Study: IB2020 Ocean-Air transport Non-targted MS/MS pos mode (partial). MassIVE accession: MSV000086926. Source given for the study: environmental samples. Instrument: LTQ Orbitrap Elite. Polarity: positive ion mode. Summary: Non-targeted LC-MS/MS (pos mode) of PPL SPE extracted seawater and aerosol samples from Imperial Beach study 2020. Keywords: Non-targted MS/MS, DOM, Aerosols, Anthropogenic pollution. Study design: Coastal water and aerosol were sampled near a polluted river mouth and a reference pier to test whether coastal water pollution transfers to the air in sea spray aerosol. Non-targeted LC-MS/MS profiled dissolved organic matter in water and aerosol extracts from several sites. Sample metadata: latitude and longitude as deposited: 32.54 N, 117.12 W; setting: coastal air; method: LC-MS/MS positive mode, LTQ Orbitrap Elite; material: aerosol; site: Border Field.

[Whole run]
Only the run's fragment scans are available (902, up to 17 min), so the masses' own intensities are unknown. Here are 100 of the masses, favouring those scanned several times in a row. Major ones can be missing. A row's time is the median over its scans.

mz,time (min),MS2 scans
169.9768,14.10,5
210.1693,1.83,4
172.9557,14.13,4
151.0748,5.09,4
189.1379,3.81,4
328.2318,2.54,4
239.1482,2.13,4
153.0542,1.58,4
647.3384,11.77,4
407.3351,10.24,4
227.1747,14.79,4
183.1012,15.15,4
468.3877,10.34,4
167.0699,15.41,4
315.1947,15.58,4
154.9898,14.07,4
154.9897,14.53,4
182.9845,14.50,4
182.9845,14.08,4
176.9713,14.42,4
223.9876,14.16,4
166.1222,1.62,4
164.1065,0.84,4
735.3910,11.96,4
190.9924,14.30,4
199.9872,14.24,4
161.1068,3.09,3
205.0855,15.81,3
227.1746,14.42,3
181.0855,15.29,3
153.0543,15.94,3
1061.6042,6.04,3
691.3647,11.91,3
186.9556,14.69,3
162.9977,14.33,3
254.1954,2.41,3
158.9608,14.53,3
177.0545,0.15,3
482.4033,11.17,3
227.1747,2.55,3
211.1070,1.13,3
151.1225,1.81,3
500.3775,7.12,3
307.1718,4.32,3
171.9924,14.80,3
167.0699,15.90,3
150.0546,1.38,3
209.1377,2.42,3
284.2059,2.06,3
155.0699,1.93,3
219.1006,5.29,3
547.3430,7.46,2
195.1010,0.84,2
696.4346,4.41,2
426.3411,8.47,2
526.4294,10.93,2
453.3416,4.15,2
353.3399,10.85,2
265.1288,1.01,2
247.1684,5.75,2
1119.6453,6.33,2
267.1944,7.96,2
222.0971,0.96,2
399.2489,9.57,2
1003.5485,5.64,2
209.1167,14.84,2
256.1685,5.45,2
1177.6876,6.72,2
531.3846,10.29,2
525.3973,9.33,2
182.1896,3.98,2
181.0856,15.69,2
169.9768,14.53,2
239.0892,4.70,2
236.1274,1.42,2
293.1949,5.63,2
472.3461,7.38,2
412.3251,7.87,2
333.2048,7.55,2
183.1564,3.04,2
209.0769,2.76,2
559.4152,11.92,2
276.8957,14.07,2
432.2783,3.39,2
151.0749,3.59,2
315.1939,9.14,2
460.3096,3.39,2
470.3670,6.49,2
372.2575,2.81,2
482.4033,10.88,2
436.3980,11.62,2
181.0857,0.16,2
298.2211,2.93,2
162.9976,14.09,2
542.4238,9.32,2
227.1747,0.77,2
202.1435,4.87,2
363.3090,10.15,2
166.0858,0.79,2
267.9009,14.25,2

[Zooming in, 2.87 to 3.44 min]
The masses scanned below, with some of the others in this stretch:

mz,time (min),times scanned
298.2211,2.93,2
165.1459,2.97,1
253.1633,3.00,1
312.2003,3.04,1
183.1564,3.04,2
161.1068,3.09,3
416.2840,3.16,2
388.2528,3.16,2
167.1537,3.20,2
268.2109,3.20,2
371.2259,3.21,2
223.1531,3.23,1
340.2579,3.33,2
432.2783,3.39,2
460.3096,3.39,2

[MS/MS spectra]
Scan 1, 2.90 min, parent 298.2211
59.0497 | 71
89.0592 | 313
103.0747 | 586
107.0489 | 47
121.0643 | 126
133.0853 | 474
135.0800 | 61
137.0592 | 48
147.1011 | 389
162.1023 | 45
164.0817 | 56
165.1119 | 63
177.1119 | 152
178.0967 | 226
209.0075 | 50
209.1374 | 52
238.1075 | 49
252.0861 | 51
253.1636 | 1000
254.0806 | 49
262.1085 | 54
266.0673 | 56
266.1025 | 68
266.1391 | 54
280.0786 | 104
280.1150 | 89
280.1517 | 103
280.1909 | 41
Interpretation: Ion C13H32NO6+, likely [M+NH4]+ of C13H28O6; structure open. Estimated probability 0.89. Likely class: Organooxygen compounds.
Peaks:
- 253.1636 C11H25O6+ (loss of C2H7N)
- 209.1374 C9H21O5+ (loss of C4H11NO)
- 165.1119 C7H17O4+
- 147.1011 C7H15O3+
- 137.0592 C8H9O2+
- 135.0800 C9H11O+
- 133.0853 C6H13O3+
- 121.0643 C8H9O+
- 107.0489 C7H7O+
- 103.0747 C5H11O2+
- 89.0592 C4H9O2+
- 59.0497 C3H7O+

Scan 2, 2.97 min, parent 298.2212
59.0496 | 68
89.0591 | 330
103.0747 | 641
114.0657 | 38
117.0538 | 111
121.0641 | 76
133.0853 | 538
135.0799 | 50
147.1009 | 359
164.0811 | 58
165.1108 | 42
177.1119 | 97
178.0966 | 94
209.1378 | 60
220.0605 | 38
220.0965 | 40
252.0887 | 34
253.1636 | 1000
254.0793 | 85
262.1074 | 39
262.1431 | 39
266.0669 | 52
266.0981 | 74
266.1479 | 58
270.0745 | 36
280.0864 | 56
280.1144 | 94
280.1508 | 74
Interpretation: Ion C13H32NO6+, likely [M+NH4]+ of C13H28O6; structure open. Estimated probability 0.89. Likely class: Organooxygen compounds.
Peaks:
- 253.1636 C11H25O6+ (loss of C2H7N)
- 209.1378 C9H21O5+ (loss of C4H11NO)
- 165.1108 C7H17O4+
- 147.1009 C7H15O3+
- 135.0799 C9H11O+
- 133.0853 C6H13O3+
- 121.0641 C8H9O+
- 117.0538 C5H9O3+
- 103.0747 C5H11O2+
- 89.0591 C4H9O2+
- 59.0496 C3H7O+

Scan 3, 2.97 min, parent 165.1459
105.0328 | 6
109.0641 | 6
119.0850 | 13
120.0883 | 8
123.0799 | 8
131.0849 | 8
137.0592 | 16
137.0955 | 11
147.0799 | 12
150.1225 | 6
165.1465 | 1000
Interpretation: Ion formula probably C11H18N+. The selected precursor is its M+1 isotope peak.

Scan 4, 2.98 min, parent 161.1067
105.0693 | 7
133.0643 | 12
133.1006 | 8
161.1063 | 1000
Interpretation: Ion C10H13N2+, likely [M+H]+ of C10H12N2; structure open.

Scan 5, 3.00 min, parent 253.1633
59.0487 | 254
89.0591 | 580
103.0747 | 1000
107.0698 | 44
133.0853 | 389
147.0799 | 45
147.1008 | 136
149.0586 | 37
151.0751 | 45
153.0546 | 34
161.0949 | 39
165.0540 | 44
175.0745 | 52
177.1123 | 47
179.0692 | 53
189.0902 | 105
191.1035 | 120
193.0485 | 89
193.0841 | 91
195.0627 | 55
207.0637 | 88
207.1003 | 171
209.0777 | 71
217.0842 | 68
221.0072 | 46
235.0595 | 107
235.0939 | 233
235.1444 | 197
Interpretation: [M+H]+ of C11H24O6, probably 2,5,8,11,14-Pentaoxahexadecan-16-ol, COCCOCCOCCOCCOCCO. Estimated probability 0.86. Likely class: Organooxygen compounds. A better scan would help confirm this.
Ranked candidates for C11H24O6 [M+H]+:
- 2,5,8,11,14-Pentaoxahexadecan-16-ol, COCCOCCOCCOCCOCCO: 86%
- other: 14%
Peaks:
- 177.1123 C8H17O4+ (loss of C3H8O2)
- 151.0751 C9H11O2+
- 147.1008 C7H15O3+
- 133.0853 C6H13O3+
- 107.0698 C4H11O3+
- 103.0747 C5H11O2+
- 89.0591 C4H9O2+
- 59.0487 C3H7O+

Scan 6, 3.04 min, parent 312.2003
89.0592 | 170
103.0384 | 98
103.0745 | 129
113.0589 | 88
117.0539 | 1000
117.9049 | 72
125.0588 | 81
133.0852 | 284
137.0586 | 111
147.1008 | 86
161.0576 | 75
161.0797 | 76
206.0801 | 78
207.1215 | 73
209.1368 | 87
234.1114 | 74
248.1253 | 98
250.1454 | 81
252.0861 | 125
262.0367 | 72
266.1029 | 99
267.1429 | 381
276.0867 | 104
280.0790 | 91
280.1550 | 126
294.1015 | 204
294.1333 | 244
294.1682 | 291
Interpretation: Ion C13H30NO7+, likely [M+NH4]+ of C13H26O7; structure open. A better scan would help confirm this. Estimated probability 0.91.
Ranked candidates for C13H26O7 [M+NH4]+:
- CCOCCOCCOCCOCCOCC(=O)OC: 10%
- other: 90%
Peaks:
- 267.1429 C11H23O7+ (loss of C2H7N)
- 209.1368 C9H21O5+
- 207.1215 C9H19O5+
- 161.0797 C7H13O4+
- 147.1008 C7H15O3+
- 137.0586 C8H9O2+
- 133.0852 C6H13O3+
- 125.0588 C7H9O2+
- 117.0539 C5H9O3+
- 113.0589 C6H9O2+
- 103.0745 C5H11O2+
- 103.0384 C4H7O3+
- 89.0592 C4H9O2+

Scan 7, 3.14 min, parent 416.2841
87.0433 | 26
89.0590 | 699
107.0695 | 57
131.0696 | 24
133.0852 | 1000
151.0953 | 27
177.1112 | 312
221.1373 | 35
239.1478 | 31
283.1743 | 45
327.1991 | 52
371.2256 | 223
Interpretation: Ion C18H42NO9+, likely [M+NH4]+ of C18H38O9; structure open. Estimated probability 0.84. Likely class: Organooxygen compounds.
Ranked candidates for C18H38O9 [M+NH4]+:
- 3,6,9,12,15,18,21,24-octaoxahexacosan-1-ol, CCOCCOCCOCCOCCOCCOCCOCCOCCO: 41%
- other: 59%
Peaks:
- 371.2256 C16H35O9+ (loss of C2H7N)
- 327.1991 C14H31O8+ (loss of C4H11NO)
- 283.1743 C12H27O7+
- 177.1112 C8H17O4+
- 133.0852 C6H13O3+
- 107.0695 C4H11O3+
- 89.0590 C4H9O2+

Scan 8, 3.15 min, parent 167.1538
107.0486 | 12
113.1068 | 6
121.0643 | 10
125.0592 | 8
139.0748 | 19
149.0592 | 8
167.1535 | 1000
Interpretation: Ion formula probably C10H19N2+. This ion alone may not settle the call.

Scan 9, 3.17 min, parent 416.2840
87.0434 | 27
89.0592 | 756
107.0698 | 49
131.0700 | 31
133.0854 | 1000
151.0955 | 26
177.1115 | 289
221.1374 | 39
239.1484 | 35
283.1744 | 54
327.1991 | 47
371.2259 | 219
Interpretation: Ion C18H42NO9+, likely [M+NH4]+ of C18H38O9; structure open. Estimated probability 0.84. Likely class: Organooxygen compounds.
Ranked candidates for C18H38O9 [M+NH4]+:
- 3,6,9,12,15,18,21,24-octaoxahexacosan-1-ol, CCOCCOCCOCCOCCOCCOCCOCCOCCO: 41%
- other: 59%
Peaks:
- 371.2259 C16H35O9+ (loss of C2H7N)
- 327.1991 C14H31O8+ (loss of C4H11NO)
- 283.1744 C12H27O7+
- 177.1115 C8H17O4+
- 133.0854 C6H13O3+
- 107.0698 C4H11O3+
- 89.0592 C4H9O2+

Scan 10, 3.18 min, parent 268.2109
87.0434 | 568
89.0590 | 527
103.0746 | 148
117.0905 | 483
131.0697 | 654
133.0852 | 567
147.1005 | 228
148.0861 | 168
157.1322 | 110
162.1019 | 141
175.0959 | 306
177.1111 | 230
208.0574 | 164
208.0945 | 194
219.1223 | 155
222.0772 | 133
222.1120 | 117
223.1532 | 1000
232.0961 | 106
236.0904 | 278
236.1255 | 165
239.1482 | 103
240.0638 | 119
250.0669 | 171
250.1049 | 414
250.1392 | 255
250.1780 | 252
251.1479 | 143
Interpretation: Ion C12H30NO5+, likely [M+NH4]+ of C12H26O5; structure open. Estimated probability 0.89. Likely class: Organooxygen compounds.
Ranked candidates for C12H26O5 [M+NH4]+:
- 3,6,9,12,15-Pentaoxaheptadecane, CCOCCOCCOCCOCCOCC: 10%
- other: 90%
Peaks:
- 223.1532 C10H23O5+ (loss of C2H7N)
- 147.1005 C7H15O3+
- 133.0852 C6H13O3+
- 131.0697 C6H11O3+
- 117.0905 C6H13O2+
- 103.0746 C5H11O2+
- 89.0590 C4H9O2+
- 87.0434 C4H7O2+

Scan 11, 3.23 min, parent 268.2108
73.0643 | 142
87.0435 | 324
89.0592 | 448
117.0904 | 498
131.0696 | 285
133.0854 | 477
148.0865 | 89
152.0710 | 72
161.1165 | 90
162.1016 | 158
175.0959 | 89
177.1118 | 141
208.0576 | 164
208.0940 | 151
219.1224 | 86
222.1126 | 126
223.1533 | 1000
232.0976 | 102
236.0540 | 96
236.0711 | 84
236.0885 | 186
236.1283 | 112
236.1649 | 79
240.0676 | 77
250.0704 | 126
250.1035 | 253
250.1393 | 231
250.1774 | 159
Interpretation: Ion C12H30NO5+, likely [M+NH4]+ of C12H26O5; structure open. Estimated probability 0.89. Likely class: Organooxygen compounds.
Ranked candidates for C12H26O5 [M+NH4]+:
- 3,6,9,12,15-Pentaoxaheptadecane, CCOCCOCCOCCOCCOCC: 10%
- other: 90%
Peaks:
- 223.1533 C10H23O5+ (loss of C2H7N)
- 133.0854 C6H13O3+
- 131.0696 C6H11O3+
- 117.0904 C6H13O2+
- 89.0592 C4H9O2+
- 87.0435 C4H7O2+
- 73.0643 C4H9O+

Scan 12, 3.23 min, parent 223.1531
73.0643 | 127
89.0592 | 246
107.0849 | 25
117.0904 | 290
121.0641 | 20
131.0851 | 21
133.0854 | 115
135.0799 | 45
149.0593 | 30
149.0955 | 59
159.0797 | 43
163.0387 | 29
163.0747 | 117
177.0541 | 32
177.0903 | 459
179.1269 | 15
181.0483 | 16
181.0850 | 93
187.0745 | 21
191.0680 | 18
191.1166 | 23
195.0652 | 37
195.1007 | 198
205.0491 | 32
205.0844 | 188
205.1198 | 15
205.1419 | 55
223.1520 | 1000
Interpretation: The ion is C10H23O5+.

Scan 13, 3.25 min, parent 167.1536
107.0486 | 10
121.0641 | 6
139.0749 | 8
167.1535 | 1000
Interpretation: Ion formula probably C10H19N2+. This ion alone may not settle the call.

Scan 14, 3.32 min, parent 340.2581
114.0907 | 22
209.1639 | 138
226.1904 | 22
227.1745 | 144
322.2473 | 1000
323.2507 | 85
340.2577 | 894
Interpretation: [M+H]+ of C18H33N3O3, probably O=C1CCCCCNC(=O)CCCCCNC(=O)CCCCCN1. Estimated probability 0.75. Likely class: Lactams.
Ranked candidates for C18H33N3O3 [M+H]+:
- O=C1CCCCCNC(=O)CCCCCNC(=O)CCCCCN1: 75%
- other: 25%
Peaks:
- 340.2577 precursor
- 322.2473 C18H32N3O2+ (loss of H2O)
- 227.1745 C12H23N2O2+
- 209.1639 C12H21N2O+

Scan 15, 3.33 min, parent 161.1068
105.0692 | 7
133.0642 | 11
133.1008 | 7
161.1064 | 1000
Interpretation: Ion C10H13N2+, likely [M+H]+ of C10H12N2; structure open.

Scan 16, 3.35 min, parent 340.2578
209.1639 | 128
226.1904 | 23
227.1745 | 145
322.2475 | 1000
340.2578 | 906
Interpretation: [M+H]+ of C18H33N3O3, probably O=C1CCCCCNC(=O)CCCCCNC(=O)CCCCCN1. Estimated probability 0.75. Likely class: Lactams.
Ranked candidates for C18H33N3O3 [M+H]+:
- O=C1CCCCCNC(=O)CCCCCNC(=O)CCCCCN1: 75%
- other: 25%
Peaks:
- 340.2578 precursor
- 322.2475 C18H32N3O2+ (loss of H2O)
- 227.1745 C12H23N2O2+
- 209.1639 C12H21N2O+

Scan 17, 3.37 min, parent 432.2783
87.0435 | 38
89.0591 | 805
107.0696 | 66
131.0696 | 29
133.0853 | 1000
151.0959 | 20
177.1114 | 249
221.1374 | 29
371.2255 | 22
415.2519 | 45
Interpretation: [M+NH4]+ of C18H38O10, probably Nonaethylene glycol, OCCOCCOCCOCCOCCOCCOCCOCCOCCO. Estimated probability 0.88. Likely class: Organooxygen compounds.
Ranked candidates for C18H38O10 [M+NH4]+:
- Nonaethylene glycol, OCCOCCOCCOCCOCCOCCOCCOCCOCCO: 88%
- other: 12%
Peaks:
- 415.2519 C18H39O10+ (loss of NH3)
- 177.1114 C8H17O4+
- 133.0853 C6H13O3+
- 107.0696 C4H11O3+
- 89.0591 C4H9O2+

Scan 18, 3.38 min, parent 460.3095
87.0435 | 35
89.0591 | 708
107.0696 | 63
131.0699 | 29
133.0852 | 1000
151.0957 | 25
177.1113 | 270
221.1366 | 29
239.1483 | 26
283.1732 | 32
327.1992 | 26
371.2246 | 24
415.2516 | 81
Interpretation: Tentatively PEG-10EO, CCOCCOCCOCCOCCOCCOCCOCCOCCOCCO (C20H42O10, [M+NH4]+). Estimated probability 0.54. Likely class: Organooxygen compounds.
Ranked candidates for C20H42O10 [M+NH4]+:
- PEG-10EO, CCOCCOCCOCCOCCOCCOCCOCCOCCOCCO: 54%
- other: 46%
Peaks:
- 415.2516 C18H39O10+ (loss of C2H7N)
- 177.1113 C8H17O4+
- 133.0852 C6H13O3+
- 107.0696 C4H11O3+
- 89.0591 C4H9O2+

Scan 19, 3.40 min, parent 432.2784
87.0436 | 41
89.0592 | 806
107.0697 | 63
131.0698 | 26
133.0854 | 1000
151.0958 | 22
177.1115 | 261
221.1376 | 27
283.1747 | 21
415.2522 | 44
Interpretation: [M+NH4]+ of C18H38O10, probably Nonaethylene glycol, OCCOCCOCCOCCOCCOCCOCCOCCOCCO. Estimated probability 0.88. Likely class: Organooxygen compounds.
Ranked candidates for C18H38O10 [M+NH4]+:
- Nonaethylene glycol, OCCOCCOCCOCCOCCOCCOCCOCCOCCO: 88%
- other: 12%
Peaks:
- 415.2522 C18H39O10+ (loss of NH3)
- 177.1115 C8H17O4+
- 133.0854 C6H13O3+
- 107.0697 C4H11O3+
- 89.0592 C4H9O2+
- 87.0436 C4H7O2+

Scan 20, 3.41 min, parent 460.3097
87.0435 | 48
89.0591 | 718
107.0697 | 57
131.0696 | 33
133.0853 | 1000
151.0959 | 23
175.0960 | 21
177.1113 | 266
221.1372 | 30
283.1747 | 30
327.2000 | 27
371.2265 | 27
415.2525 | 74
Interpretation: Tentatively PEG-10EO, CCOCCOCCOCCOCCOCCOCCOCCOCCOCCO (C20H42O10, [M+NH4]+). Estimated probability 0.54. Likely class: Organooxygen compounds.
Ranked candidates for C20H42O10 [M+NH4]+:
- PEG-10EO, CCOCCOCCOCCOCCOCCOCCOCCOCCOCCO: 54%
- other: 46%
Peaks:
- 415.2525 C18H39O10+ (loss of C2H7N)
- 177.1113 C8H17O4+
- 133.0853 C6H13O3+
- 107.0697 C4H11O3+
- 89.0591 C4H9O2+
- 87.0435 C4H7O2+

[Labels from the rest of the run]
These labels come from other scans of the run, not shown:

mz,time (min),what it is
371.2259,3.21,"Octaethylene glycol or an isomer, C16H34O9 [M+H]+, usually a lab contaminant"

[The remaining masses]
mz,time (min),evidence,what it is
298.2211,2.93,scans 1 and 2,probably C13H28O6 [M+NH4]+
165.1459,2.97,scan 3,perhaps an isotope peak of C11H18N+
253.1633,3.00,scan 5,"likely 2,5,8,11,14-Pentaoxahexadecan-16-ol, C11H24O6 [M+H]+, usually a lab contaminant"
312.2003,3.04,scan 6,probably C13H26O7 [M+NH4]+
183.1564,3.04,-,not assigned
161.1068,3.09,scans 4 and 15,probably C10H12N2 [M+H]+
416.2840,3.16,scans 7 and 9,"probably C18H38O9 [M+NH4]+, in a PEG-type series, so probably a contaminant"
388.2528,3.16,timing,"probably [M+NH4]+ of the molecule that gives 371.2259 (Octaethylene glycol or an isomer), usually a lab contaminant"
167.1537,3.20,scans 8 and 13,tentatively C10H19N2+
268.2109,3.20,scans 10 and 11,probably C12H26O5 [M+NH4]+
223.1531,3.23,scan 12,probably C10H23O5+
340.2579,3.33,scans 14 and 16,"likely O=C1CCCCCNC(=O)CCCCCNC(=O)CCCCCN1, C18H33N3O3 [M+H]+, usually a lab contaminant"
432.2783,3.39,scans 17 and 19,"likely Nonaethylene glycol, C18H38O10 [M+NH4]+, usually a lab contaminant"
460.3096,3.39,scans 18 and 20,"tentatively PEG-10EO, C20H42O10 [M+NH4]+, usually a lab contaminant"

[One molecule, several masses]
- At 3.21 min, 2 masses probably come from one molecule, Octaethylene glycol or an isomer (C16H34O9), usually a lab contaminant: 371.2259 [M+H]+ and 388.2528 [M+NH4]+.